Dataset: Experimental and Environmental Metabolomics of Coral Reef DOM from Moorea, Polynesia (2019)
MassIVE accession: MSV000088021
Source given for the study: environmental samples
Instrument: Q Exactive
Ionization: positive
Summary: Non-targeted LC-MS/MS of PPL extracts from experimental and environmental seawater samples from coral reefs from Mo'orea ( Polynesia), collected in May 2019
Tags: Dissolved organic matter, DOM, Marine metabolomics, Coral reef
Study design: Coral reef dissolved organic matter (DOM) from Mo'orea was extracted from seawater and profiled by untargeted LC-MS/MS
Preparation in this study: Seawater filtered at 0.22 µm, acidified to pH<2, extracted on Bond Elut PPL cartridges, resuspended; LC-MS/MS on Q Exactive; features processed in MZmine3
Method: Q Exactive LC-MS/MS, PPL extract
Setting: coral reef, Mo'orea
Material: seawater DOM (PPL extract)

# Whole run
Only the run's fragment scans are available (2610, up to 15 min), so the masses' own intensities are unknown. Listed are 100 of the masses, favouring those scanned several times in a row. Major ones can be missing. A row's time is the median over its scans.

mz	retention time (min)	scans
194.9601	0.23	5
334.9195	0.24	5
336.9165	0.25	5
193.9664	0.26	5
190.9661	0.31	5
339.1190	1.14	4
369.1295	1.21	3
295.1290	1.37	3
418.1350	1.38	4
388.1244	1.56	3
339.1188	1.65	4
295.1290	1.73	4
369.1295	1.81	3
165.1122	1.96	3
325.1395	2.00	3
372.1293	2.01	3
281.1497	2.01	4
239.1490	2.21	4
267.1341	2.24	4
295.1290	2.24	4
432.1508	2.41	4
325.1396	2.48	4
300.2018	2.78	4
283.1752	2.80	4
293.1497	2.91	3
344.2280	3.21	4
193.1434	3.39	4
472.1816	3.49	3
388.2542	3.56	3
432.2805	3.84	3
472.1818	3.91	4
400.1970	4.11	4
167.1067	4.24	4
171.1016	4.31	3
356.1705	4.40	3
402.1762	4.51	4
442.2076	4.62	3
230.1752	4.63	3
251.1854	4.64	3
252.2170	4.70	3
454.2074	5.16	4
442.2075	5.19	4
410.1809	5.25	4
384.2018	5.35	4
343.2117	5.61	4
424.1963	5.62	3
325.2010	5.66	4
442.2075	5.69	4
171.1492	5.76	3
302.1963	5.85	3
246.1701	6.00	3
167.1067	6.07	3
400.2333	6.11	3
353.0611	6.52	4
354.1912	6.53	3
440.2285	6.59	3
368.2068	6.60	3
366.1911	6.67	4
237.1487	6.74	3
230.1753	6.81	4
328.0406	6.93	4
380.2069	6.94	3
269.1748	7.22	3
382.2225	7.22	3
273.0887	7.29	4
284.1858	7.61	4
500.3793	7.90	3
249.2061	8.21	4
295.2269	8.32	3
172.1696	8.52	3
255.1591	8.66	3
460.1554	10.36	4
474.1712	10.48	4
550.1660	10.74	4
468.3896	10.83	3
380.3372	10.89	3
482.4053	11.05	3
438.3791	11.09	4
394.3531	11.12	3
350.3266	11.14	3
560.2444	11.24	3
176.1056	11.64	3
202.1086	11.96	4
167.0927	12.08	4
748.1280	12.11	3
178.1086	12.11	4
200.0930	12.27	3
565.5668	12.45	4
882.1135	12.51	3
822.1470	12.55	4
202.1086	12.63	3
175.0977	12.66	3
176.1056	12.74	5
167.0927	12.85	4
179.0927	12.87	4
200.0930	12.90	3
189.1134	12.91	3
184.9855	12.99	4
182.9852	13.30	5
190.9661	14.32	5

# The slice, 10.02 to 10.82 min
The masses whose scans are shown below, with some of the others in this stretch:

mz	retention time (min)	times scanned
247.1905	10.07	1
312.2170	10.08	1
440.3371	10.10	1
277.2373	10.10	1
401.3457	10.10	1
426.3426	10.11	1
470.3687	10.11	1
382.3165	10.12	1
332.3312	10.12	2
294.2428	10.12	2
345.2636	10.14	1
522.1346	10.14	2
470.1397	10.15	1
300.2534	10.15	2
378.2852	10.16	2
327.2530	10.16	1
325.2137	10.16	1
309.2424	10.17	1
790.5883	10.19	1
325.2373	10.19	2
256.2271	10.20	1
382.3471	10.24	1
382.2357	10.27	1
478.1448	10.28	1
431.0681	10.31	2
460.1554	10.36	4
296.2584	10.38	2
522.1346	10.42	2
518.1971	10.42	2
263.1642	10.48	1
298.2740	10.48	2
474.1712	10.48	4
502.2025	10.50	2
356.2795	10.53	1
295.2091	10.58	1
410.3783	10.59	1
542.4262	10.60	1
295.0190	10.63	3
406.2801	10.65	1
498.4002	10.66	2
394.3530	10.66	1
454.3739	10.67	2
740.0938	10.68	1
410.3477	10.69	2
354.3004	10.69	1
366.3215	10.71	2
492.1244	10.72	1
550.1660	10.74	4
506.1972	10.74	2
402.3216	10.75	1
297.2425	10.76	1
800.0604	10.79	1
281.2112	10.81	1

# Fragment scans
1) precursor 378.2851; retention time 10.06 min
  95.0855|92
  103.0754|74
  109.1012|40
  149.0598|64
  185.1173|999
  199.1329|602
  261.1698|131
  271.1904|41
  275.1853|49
Likely formula C19H36O6 ([M+NH4]+, ion C19H40NO6+). (p = 0.85).
Peaks: 275.1853 C14H27O5+; 261.1698 C13H25O5+; 199.1329 C11H19O3+; 185.1173 C10H17O3+; 149.0598 C9H9O2+; 109.1012 C8H13+; 103.0754 C5H11O2+; 95.0855 C7H11+

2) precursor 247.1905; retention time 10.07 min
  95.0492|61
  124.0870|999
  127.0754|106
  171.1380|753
Likely formula C13H26O4 ([M+H]+, ion C13H27O4+).

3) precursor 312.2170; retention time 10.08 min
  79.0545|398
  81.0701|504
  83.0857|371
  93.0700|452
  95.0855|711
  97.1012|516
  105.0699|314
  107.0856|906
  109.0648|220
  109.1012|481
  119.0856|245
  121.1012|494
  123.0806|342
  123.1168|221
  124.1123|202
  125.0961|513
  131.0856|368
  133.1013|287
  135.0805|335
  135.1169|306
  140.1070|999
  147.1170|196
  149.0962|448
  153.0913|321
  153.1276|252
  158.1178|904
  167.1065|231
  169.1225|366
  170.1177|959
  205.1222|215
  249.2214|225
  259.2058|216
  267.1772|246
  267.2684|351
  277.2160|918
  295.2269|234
Composition C17H30NO4+; not identified further. (p = 0.96).
Peaks: 170.1177 C9H16NO2+; 169.1225 C10H17O2+; 167.1065 C10H15O2+; 158.1178 C8H16NO2+; 153.1276 C10H17O+; 153.0913 C9H13O2+; 149.0962 C10H13O+; 147.1170 C11H15+; 135.1169 C10H15+; 135.0805 C9H11O+; 133.1013 C10H13+; 131.0856 C10H11+; 125.0961 C8H13O+; 123.1168 C9H15+; 123.0806 C8H11O+; 121.1012 C9H13+; 119.0856 C9H11+; 109.1012 C8H13+; 109.0648 C7H9O+; 107.0856 C8H11+; 105.0699 C8H9+; 97.1012 C7H13+; 95.0855 C7H11+; 93.0700 C7H9+; 83.0857 C6H11+; 81.0701 C6H9+; 79.0545 C6H7+

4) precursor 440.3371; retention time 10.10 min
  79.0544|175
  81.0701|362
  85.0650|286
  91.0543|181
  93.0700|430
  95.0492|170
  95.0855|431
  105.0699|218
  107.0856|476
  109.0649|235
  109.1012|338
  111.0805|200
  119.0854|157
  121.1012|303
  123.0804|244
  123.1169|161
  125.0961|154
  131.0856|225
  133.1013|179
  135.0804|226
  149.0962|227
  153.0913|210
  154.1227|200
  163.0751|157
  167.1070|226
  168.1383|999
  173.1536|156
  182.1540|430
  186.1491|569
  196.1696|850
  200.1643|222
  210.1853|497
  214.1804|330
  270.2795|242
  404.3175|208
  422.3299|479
Ion formula probably C25H46NO5+. (p = 0.89).
Peaks: 404.3175 C25H42NO3+ loss of 2 H2O; 270.2795 C17H36NO+; 214.1804 C12H24NO2+; 210.1853 C13H24NO+; 200.1643 C11H22NO2+; 196.1696 C12H22NO+; 186.1491 C10H20NO2+; 182.1540 C11H20NO+; 173.1536 C10H21O2+; 168.1383 C10H18NO+; 167.1070 C10H15O2+; 163.0751 C10H11O2+; 154.1227 C9H16NO+; 153.0913 C9H13O2+; 149.0962 C10H13O+; 135.0804 C9H11O+; 133.1013 C10H13+; 131.0856 C10H11+; 125.0961 C8H13O+; 123.1169 C9H15+; 123.0804 C8H11O+; 121.1012 C9H13+; 119.0854 C9H11+; 111.0805 C7H11O+; 109.1012 C8H13+; 109.0649 C7H9O+; 107.0856 C8H11+; 105.0699 C8H9+; 95.0855 C7H11+; 95.0492 C6H7O+; 93.0700 C7H9+; 91.0543 C7H7+; 85.0650 C5H9O+; 81.0701 C6H9+; 79.0544 C6H7+

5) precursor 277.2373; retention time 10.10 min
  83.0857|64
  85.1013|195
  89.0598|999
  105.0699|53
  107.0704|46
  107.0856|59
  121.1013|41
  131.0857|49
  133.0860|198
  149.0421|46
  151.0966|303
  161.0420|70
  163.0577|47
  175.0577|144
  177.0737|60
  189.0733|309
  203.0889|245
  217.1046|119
Likely formula C15H32O4 ([M+H]+, ion C15H33O4+). A better scan would help confirm this. (p = 0.93).
Peaks: 151.0966 C6H15O4+; 121.1013 C9H13+; 107.0856 C8H11+; 107.0704 C4H11O3+; 105.0699 C8H9+; 85.1013 C6H13+; 83.0857 C6H11+
Possible structures for C15H32O4 [M+H]+ (probability): 2-[2-(2-nonoxyethoxy)ethoxy]ethanol, CCCCCCCCCOCCOCCOCCO (40%); something else (60%)

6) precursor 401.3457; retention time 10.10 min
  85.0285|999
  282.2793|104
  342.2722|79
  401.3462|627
Composition C23H46NO4+; not identified further. What was isolated is the M+1 isotope of that ion. (p = 0.94)

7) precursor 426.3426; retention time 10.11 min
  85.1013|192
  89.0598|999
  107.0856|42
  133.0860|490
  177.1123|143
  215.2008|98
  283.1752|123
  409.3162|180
Likely formula C21H44O7 ([M+NH4]+, ion C21H48NO7+). (p = 0.98). Likely class: Organooxygen compounds.
Peaks: 409.3162 C21H45O7+ loss of NH3; 283.1752 C12H27O7+; 215.2008 C13H27O2+; 177.1123 C8H17O4+; 133.0860 C6H13O3+; 107.0856 C8H11+; 89.0598 C4H9O2+; 85.1013 C6H13+
Possible structures for C21H44O7 [M+NH4]+ (probability): CCCCCCCCCOCCOCCOCCOCCOCCOCCO (49%); something else (51%)

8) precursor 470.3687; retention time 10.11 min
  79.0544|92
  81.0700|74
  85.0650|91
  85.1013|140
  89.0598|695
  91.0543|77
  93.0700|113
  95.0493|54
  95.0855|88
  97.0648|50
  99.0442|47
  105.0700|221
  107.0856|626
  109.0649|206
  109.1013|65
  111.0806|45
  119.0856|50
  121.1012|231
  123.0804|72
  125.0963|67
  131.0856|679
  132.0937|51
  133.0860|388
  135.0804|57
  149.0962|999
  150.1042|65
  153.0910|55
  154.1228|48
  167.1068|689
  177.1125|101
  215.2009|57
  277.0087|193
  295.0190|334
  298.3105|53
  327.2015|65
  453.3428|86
Likely formula C23H48O8 ([M+NH4]+, ion C23H52NO8+). A better scan would help confirm this. (p = 0.88).
Peaks: 453.3428 C23H49O8+ loss of NH3; 327.2015 C14H31O8+; 215.2009 C13H27O2+; 177.1125 C8H17O4+; 167.1068 C10H15O2+; 154.1228 C9H16NO+; 153.0910 C9H13O2+; 149.0962 C10H13O+; 135.0804 C9H11O+; 133.0860 C6H13O3+; 131.0856 C10H11+; 125.0963 C8H13O+; 123.0804 C8H11O+; 121.1012 C9H13+; 119.0856 C9H11+; 111.0806 C7H11O+; 109.1013 C8H13+; 109.0649 C7H9O+; 107.0856 C8H11+; 105.0700 C8H9+; 99.0442 C5H7O2+; 97.0648 C6H9O+; 95.0855 C7H11+; 95.0493 C6H7O+; 93.0700 C7H9+; 91.0543 C7H7+; 89.0598 C4H9O2+; 85.1013 C6H13+; 85.0650 C5H9O+; 81.0700 C6H9+; 79.0544 C6H7+
Possible structures for C23H48O8 [M+NH4]+ (probability): CCCCCCCCCOCCOCCOCCOCCOCCOCCOCCO (18%); something else (82%)

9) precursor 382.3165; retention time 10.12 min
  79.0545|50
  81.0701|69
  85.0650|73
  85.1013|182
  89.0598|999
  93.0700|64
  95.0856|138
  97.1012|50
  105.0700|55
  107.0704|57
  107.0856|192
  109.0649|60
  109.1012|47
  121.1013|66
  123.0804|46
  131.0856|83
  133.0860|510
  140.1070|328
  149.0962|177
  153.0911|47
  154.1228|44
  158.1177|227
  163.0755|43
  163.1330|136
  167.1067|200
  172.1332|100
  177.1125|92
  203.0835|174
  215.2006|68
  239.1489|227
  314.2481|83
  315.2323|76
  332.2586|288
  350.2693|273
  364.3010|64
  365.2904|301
Composition C19H44NO6+; not identified further. (p = 1.00).
Peaks: 365.2904 C19H41O6+ loss of NH3; 239.1489 C10H23O6+; 177.1125 C8H17O4+; 172.1332 C9H18NO2+; 167.1067 C10H15O2+; 163.1330 C8H19O3+; 158.1177 C8H16NO2+; 154.1228 C9H16NO+; 153.0911 C9H13O2+; 149.0962 C10H13O+; 133.0860 C6H13O3+; 131.0856 C10H11+; 123.0804 C8H11O+; 121.1013 C9H13+; 109.1012 C8H13+; 109.0649 C7H9O+; 107.0856 C8H11+; 107.0704 C4H11O3+; 105.0700 C8H9+; 97.1012 C7H13+; 95.0856 C7H11+; 93.0700 C7H9+; 89.0598 C4H9O2+; 85.1013 C6H13+; 85.0650 C5H9O+; 81.0701 C6H9+; 79.0545 C6H7+

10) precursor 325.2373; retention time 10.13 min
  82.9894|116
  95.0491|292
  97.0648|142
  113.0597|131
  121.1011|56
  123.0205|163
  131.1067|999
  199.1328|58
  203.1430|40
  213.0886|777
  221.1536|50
Likely formula C19H32O4 ([M+H]+, ion C19H33O4+). A better scan would help confirm this. (p = 0.81).
Peaks: 221.1536 C14H21O2+; 199.1328 C11H19O3+; 131.1067 C7H15O2+; 121.1011 C9H13+; 113.0597 C6H9O2+; 97.0648 C6H9O+; 95.0491 C6H7O+

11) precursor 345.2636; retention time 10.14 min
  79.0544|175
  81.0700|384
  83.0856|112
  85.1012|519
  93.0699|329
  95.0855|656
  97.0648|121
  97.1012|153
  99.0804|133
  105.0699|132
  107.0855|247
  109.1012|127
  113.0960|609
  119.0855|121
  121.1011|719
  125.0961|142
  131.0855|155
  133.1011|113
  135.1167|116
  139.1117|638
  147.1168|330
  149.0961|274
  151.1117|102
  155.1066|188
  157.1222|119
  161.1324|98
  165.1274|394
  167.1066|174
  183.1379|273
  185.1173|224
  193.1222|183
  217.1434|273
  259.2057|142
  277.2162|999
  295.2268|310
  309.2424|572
Tentatively the lipid FA 18:1;O3 methyl ester (C19H36O5, [M+H]+). (p = 0.54).
Peaks: 309.2424 C19H33O3+ loss of 2 H2O; 295.2268 C18H31O3+; 277.2162 C18H29O2+; 259.2057 C18H27O+; 217.1434 C11H21O4+; 185.1173 C10H17O3+; 183.1379 C11H19O2+; 167.1066 C10H15O2+; 165.1274 C11H17O+; 161.1324 C12H17+; 157.1222 C9H17O2+; 155.1066 C9H15O2+; 151.1117 C10H15O+; 149.0961 C10H13O+; 147.1168 C11H15+; 139.1117 C9H15O+; 135.1167 C10H15+; 133.1011 C10H13+; 131.0855 C10H11+; 125.0961 C8H13O+; 121.1011 C9H13+; 119.0855 C9H11+; 113.0960 C7H13O+; 109.1012 C8H13+; 107.0855 C8H11+; 105.0699 C8H9+; 99.0804 C6H11O+; 97.1012 C7H13+; 97.0648 C6H9O+; 95.0855 C7H11+; 93.0699 C7H9+; 85.1012 C6H13+; 83.0856 C6H11+; 81.0700 C6H9+; 79.0544 C6H7+

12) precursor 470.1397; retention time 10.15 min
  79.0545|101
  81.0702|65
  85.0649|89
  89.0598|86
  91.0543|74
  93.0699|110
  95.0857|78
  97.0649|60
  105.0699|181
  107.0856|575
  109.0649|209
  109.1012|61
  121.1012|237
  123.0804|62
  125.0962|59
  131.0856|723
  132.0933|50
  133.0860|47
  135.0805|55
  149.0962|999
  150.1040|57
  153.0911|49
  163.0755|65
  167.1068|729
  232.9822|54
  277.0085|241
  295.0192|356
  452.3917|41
By mass alone: 167.1068 C10H15O2+, 149.0962 C10H13O+, 135.0805 C9H11O+, 131.0856 C10H11+, 125.0962 C8H13O+, 123.0804 C8H11O+, 121.1012 C9H13+, 109.1012 C8H13+, 109.0649 C7H9O+, 107.0856 C8H11+, 105.0699 C8H9+, 97.0649 C6H9O+, 95.0857 C7H11+, 93.0699 C7H9+, 91.0543 C7H7+, 89.0598 C4H9O2+, 85.0649 C5H9O+, 81.0702 C6H9+, 79.0545 C6H7+. Formula candidates: C28H21FNO5+ 0.49. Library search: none.

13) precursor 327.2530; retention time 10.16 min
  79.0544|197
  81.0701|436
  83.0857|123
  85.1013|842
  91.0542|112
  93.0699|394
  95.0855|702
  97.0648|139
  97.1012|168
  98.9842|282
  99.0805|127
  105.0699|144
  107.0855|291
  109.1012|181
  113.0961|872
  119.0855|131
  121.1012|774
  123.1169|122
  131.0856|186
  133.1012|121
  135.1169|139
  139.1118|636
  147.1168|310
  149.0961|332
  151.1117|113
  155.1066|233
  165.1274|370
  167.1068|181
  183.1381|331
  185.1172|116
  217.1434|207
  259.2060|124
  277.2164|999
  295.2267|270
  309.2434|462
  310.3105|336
Appears at about the same time as scan 11, and the two masses fit one molecule, C19H36O5, as [M+H]+ there and [M+H-H2O]+ here. The ion is then C19H35O4+.
Peaks: 309.2434 C19H33O3+ loss of H2O; 295.2267 C18H31O3+ loss of CH4O; 277.2164 C18H29O2+; 259.2060 C18H27O+; 217.1434 C11H21O4+; 185.1172 C10H17O3+; 183.1381 C11H19O2+; 167.1068 C10H15O2+; 165.1274 C11H17O+; 155.1066 C9H15O2+; 151.1117 C10H15O+; 149.0961 C10H13O+; 147.1168 C11H15+; 139.1118 C9H15O+; 135.1169 C10H15+; 133.1012 C10H13+; 131.0856 C10H11+; 123.1169 C9H15+; 121.1012 C9H13+; 119.0855 C9H11+; 113.0961 C7H13O+; 109.1012 C8H13+; 107.0855 C8H11+; 105.0699 C8H9+; 99.0805 C6H11O+; 97.1012 C7H13+; 97.0648 C6H9O+; 95.0855 C7H11+; 93.0699 C7H9+; 91.0542 C7H7+; 85.1013 C6H13+; 83.0857 C6H11+; 81.0701 C6H9+; 79.0544 C6H7+

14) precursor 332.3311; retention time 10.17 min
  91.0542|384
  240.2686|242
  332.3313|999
Composition C23H42N+; not identified further. (p = 1.00).
Peaks: 332.3313 precursor; 240.2686 C16H34N+ loss of C7H8; 91.0542 C7H7+

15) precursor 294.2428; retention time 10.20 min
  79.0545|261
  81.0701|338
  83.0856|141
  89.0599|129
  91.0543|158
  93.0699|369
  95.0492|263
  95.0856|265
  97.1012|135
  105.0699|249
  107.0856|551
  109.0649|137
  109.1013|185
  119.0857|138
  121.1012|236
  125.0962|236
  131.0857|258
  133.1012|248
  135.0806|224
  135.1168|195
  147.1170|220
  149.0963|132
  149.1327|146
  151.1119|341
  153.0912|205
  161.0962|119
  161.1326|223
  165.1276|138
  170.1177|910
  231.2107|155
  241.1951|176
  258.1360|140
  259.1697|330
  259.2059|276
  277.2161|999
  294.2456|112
Composition C18H32NO2+; not identified further. (p = 0.98).
Peaks: 294.2456 precursor; 277.2161 C18H29O2+ loss of NH3; 259.2059 C18H27O+ loss of H2O + NH3; 241.1951 C18H25+ loss of 2 H2O + NH3; 231.2107 C17H27+ loss of CH5NO2; 170.1177 C9H16NO2+; 165.1276 C11H17O+; 161.1326 C12H17+; 161.0962 C11H13O+; 153.0912 C9H13O2+; 151.1119 C10H15O+; 149.1327 C11H17+; 149.0963 C10H13O+; 147.1170 C11H15+; 135.1168 C10H15+; 135.0806 C9H11O+; 133.1012 C10H13+; 131.0857 C10H11+; 125.0962 C8H13O+; 121.1012 C9H13+; 119.0857 C9H11+; 109.1013 C8H13+; 109.0649 C7H9O+; 107.0856 C8H11+; 105.0699 C8H9+; 97.1012 C7H13+; 95.0856 C7H11+; 95.0492 C6H7O+; 93.0699 C7H9+; 91.0543 C7H7+; 83.0856 C6H11+; 81.0701 C6H9+; 79.0545 C6H7+

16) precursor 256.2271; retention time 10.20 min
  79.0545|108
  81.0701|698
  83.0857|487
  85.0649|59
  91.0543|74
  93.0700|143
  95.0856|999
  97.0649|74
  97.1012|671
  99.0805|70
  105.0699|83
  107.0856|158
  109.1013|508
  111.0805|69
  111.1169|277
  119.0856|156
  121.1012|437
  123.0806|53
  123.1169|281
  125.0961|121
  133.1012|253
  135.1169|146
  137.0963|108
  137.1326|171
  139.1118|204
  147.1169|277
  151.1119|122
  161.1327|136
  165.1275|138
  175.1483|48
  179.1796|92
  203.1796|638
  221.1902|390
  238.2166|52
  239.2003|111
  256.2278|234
Composition C15H30NO2+; not identified further. (p = 0.99).
Peaks: 256.2278 precursor; 239.2003 C15H27O2+ loss of NH3; 238.2166 C15H28NO+ loss of H2O; 221.1902 C15H25O+ loss of H2O + NH3; 203.1796 C15H23+ loss of 2 H2O + NH3; 179.1796 C13H23+ loss of C2H7NO2; 175.1483 C13H19+; 161.1327 C12H17+; 139.1118 C9H15O+; 137.1326 C10H17+; 137.0963 C9H13O+; 135.1169 C10H15+; 133.1012 C10H13+; 125.0961 C8H13O+; 123.1169 C9H15+; 123.0806 C8H11O+; 121.1012 C9H13+; 119.0856 C9H11+; 111.1169 C8H15+; 111.0805 C7H11O+; 109.1013 C8H13+; 107.0856 C8H11+; 105.0699 C8H9+; 99.0805 C6H11O+; 97.1012 C7H13+; 97.0649 C6H9O+; 95.0856 C7H11+; 93.0700 C7H9+; 91.0543 C7H7+; 85.0649 C5H9O+; 83.0857 C6H11+; 81.0701 C6H9+; 79.0545 C6H7+

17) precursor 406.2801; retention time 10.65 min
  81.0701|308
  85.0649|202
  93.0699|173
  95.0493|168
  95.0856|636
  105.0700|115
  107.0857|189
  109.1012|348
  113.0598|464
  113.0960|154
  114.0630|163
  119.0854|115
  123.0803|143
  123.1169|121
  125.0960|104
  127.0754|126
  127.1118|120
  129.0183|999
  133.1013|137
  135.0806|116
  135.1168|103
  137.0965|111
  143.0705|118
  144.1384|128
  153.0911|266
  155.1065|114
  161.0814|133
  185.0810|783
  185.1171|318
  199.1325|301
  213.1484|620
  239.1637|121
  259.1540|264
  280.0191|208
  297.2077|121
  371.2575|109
Ion formula probably C20H40NO7+. (p = 0.57).
Peaks: 259.1540 C13H23O5+; 213.1484 C12H21O3+; 199.1325 C11H19O3+; 185.1171 C10H17O3+; 185.0810 C9H13O4+; 161.0814 C7H13O4+; 155.1065 C9H15O2+; 153.0911 C9H13O2+; 144.1384 C8H18NO+; 143.0705 C7H11O3+; 137.0965 C9H13O+; 135.1168 C10H15+; 135.0806 C9H11O+; 133.1013 C10H13+; 129.0183 C5H5O4+; 127.1118 C8H15O+; 127.0754 C7H11O2+; 125.0960 C8H13O+; 123.1169 C9H15+; 123.0803 C8H11O+; 119.0854 C9H11+; 113.0960 C7H13O+; 113.0598 C6H9O2+; 109.1012 C8H13+; 107.0857 C8H11+; 105.0700 C8H9+; 95.0856 C7H11+; 95.0493 C6H7O+; 93.0699 C7H9+; 85.0649 C5H9O+; 81.0701 C6H9+

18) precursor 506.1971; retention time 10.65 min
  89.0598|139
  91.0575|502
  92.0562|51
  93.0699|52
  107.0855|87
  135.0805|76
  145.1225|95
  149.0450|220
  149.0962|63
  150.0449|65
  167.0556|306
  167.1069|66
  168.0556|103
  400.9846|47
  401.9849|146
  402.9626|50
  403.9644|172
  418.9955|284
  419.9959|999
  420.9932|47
By mass alone: 168.0556 C10H6N3+, 167.1069 C10H15O2+, 149.0962 C10H13O+, 149.0450 C5H9O5+, 145.1225 C8H17O2+, 135.0805 C9H11O+, 107.0855 C8H11+, 93.0699 C7H9+, 89.0598 C4H9O2+. Formula: undetermined. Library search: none.

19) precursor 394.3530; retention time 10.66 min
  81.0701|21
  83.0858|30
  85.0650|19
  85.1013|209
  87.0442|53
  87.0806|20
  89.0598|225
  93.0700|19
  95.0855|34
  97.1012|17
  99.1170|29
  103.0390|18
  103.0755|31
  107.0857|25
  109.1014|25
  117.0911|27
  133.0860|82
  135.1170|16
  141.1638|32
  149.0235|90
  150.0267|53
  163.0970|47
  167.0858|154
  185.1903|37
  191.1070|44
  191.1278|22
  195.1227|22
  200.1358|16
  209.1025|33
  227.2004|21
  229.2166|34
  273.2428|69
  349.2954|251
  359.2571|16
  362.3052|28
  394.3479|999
Precursor loses C2H7N to 349.2954. By mass alone: 163.0970 C7H15O4+, 141.1638 C10H21+, 135.1170 C10H15+, 133.0860 C6H13O3+, 117.0911 C6H13O2+, 109.1014 C8H13+, 107.0857 C8H11+, 103.0755 C5H11O2+, 103.0390 C4H7O3+, 99.1170 C7H15+, 97.1012 C7H13+, 95.0855 C7H11+, 93.0700 C7H9+, 89.0598 C4H9O2+, 87.0806 C5H11O+, 87.0442 C4H7O2+, 85.1013 C6H13+, 85.0650 C5H9O+, 83.0858 C6H11+, 81.0701 C6H9+. Formula: undetermined. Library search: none.

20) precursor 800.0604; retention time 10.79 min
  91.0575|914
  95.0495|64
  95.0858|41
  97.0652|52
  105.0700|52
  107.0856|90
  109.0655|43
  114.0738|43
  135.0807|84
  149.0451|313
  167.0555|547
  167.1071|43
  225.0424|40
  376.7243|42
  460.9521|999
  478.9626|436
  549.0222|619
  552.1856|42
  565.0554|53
By mass alone: 149.0451 C5H9O5+, 135.0807 C9H11O+, 107.0856 C8H11+, 105.0700 C8H9+, 97.0652 C6H9O+, 95.0495 C6H7O+. Formula: undetermined. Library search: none.

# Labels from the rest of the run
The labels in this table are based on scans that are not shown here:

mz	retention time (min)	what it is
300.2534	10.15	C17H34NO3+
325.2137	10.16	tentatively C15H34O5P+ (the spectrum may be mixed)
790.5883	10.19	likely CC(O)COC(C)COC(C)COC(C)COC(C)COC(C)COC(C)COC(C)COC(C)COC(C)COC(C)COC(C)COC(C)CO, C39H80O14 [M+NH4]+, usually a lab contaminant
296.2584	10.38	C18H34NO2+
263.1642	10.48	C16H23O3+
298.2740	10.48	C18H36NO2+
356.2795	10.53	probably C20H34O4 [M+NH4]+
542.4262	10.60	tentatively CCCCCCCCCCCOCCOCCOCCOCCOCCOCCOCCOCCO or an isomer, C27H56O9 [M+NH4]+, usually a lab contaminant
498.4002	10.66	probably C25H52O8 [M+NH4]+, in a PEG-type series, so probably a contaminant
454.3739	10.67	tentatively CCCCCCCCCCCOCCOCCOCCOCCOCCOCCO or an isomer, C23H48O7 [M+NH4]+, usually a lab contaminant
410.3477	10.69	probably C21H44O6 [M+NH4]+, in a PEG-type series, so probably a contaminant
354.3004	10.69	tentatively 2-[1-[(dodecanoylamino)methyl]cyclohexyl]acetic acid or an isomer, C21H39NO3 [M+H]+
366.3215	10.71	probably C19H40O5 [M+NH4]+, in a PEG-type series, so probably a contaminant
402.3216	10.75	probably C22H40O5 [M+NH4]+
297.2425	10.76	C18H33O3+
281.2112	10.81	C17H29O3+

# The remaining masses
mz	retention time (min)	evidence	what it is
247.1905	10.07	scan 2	probably C13H26O4 [M+H]+
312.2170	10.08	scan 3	C17H30NO4+
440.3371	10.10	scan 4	tentatively C25H46NO5+
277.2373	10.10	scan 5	probably C15H32O4 [M+H]+
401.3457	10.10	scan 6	perhaps an isotope peak of C23H46NO4+
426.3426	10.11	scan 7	probably C21H44O7 [M+NH4]+
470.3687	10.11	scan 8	probably C23H48O8 [M+NH4]+
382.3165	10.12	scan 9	C19H44NO6+
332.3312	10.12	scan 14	C23H42N+
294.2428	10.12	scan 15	C18H32NO2+
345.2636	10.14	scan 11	tentatively FA 18:1;O3 methyl ester, C19H36O5 [M+H]+
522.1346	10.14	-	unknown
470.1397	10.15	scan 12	unknown
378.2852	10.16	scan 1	probably C19H36O6 [M+NH4]+
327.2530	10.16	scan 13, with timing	probably [M+H-H2O]+ of the molecule that gives 345.2636 (tentatively FA 18:1;O3 methyl ester)
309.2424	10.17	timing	probably [M+H-2H2O]+ of the molecule that gives 345.2636 (tentatively FA 18:1;O3 methyl ester)
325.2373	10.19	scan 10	probably C19H32O4 [M+H]+
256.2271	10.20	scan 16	C15H30NO2+
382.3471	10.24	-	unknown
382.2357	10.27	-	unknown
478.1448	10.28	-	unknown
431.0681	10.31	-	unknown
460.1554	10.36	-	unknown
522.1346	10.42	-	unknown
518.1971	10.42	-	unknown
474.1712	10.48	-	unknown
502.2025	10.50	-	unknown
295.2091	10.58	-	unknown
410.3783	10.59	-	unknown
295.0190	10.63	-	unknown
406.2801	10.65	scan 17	tentatively C20H40NO7+
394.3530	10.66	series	likely a PEG-type polymer or detergent, in a series with steps of C2H4O
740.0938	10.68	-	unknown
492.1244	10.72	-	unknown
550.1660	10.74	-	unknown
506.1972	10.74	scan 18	unknown
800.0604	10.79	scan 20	unknown

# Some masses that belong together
- At 10.14 min, 3 masses probably come from one molecule, tentatively FA 18:1;O3 methyl ester (C19H36O5): 345.2636 [M+H]+, 327.2530 [M+H-H2O]+ and 309.2424 [M+H-2H2O]+.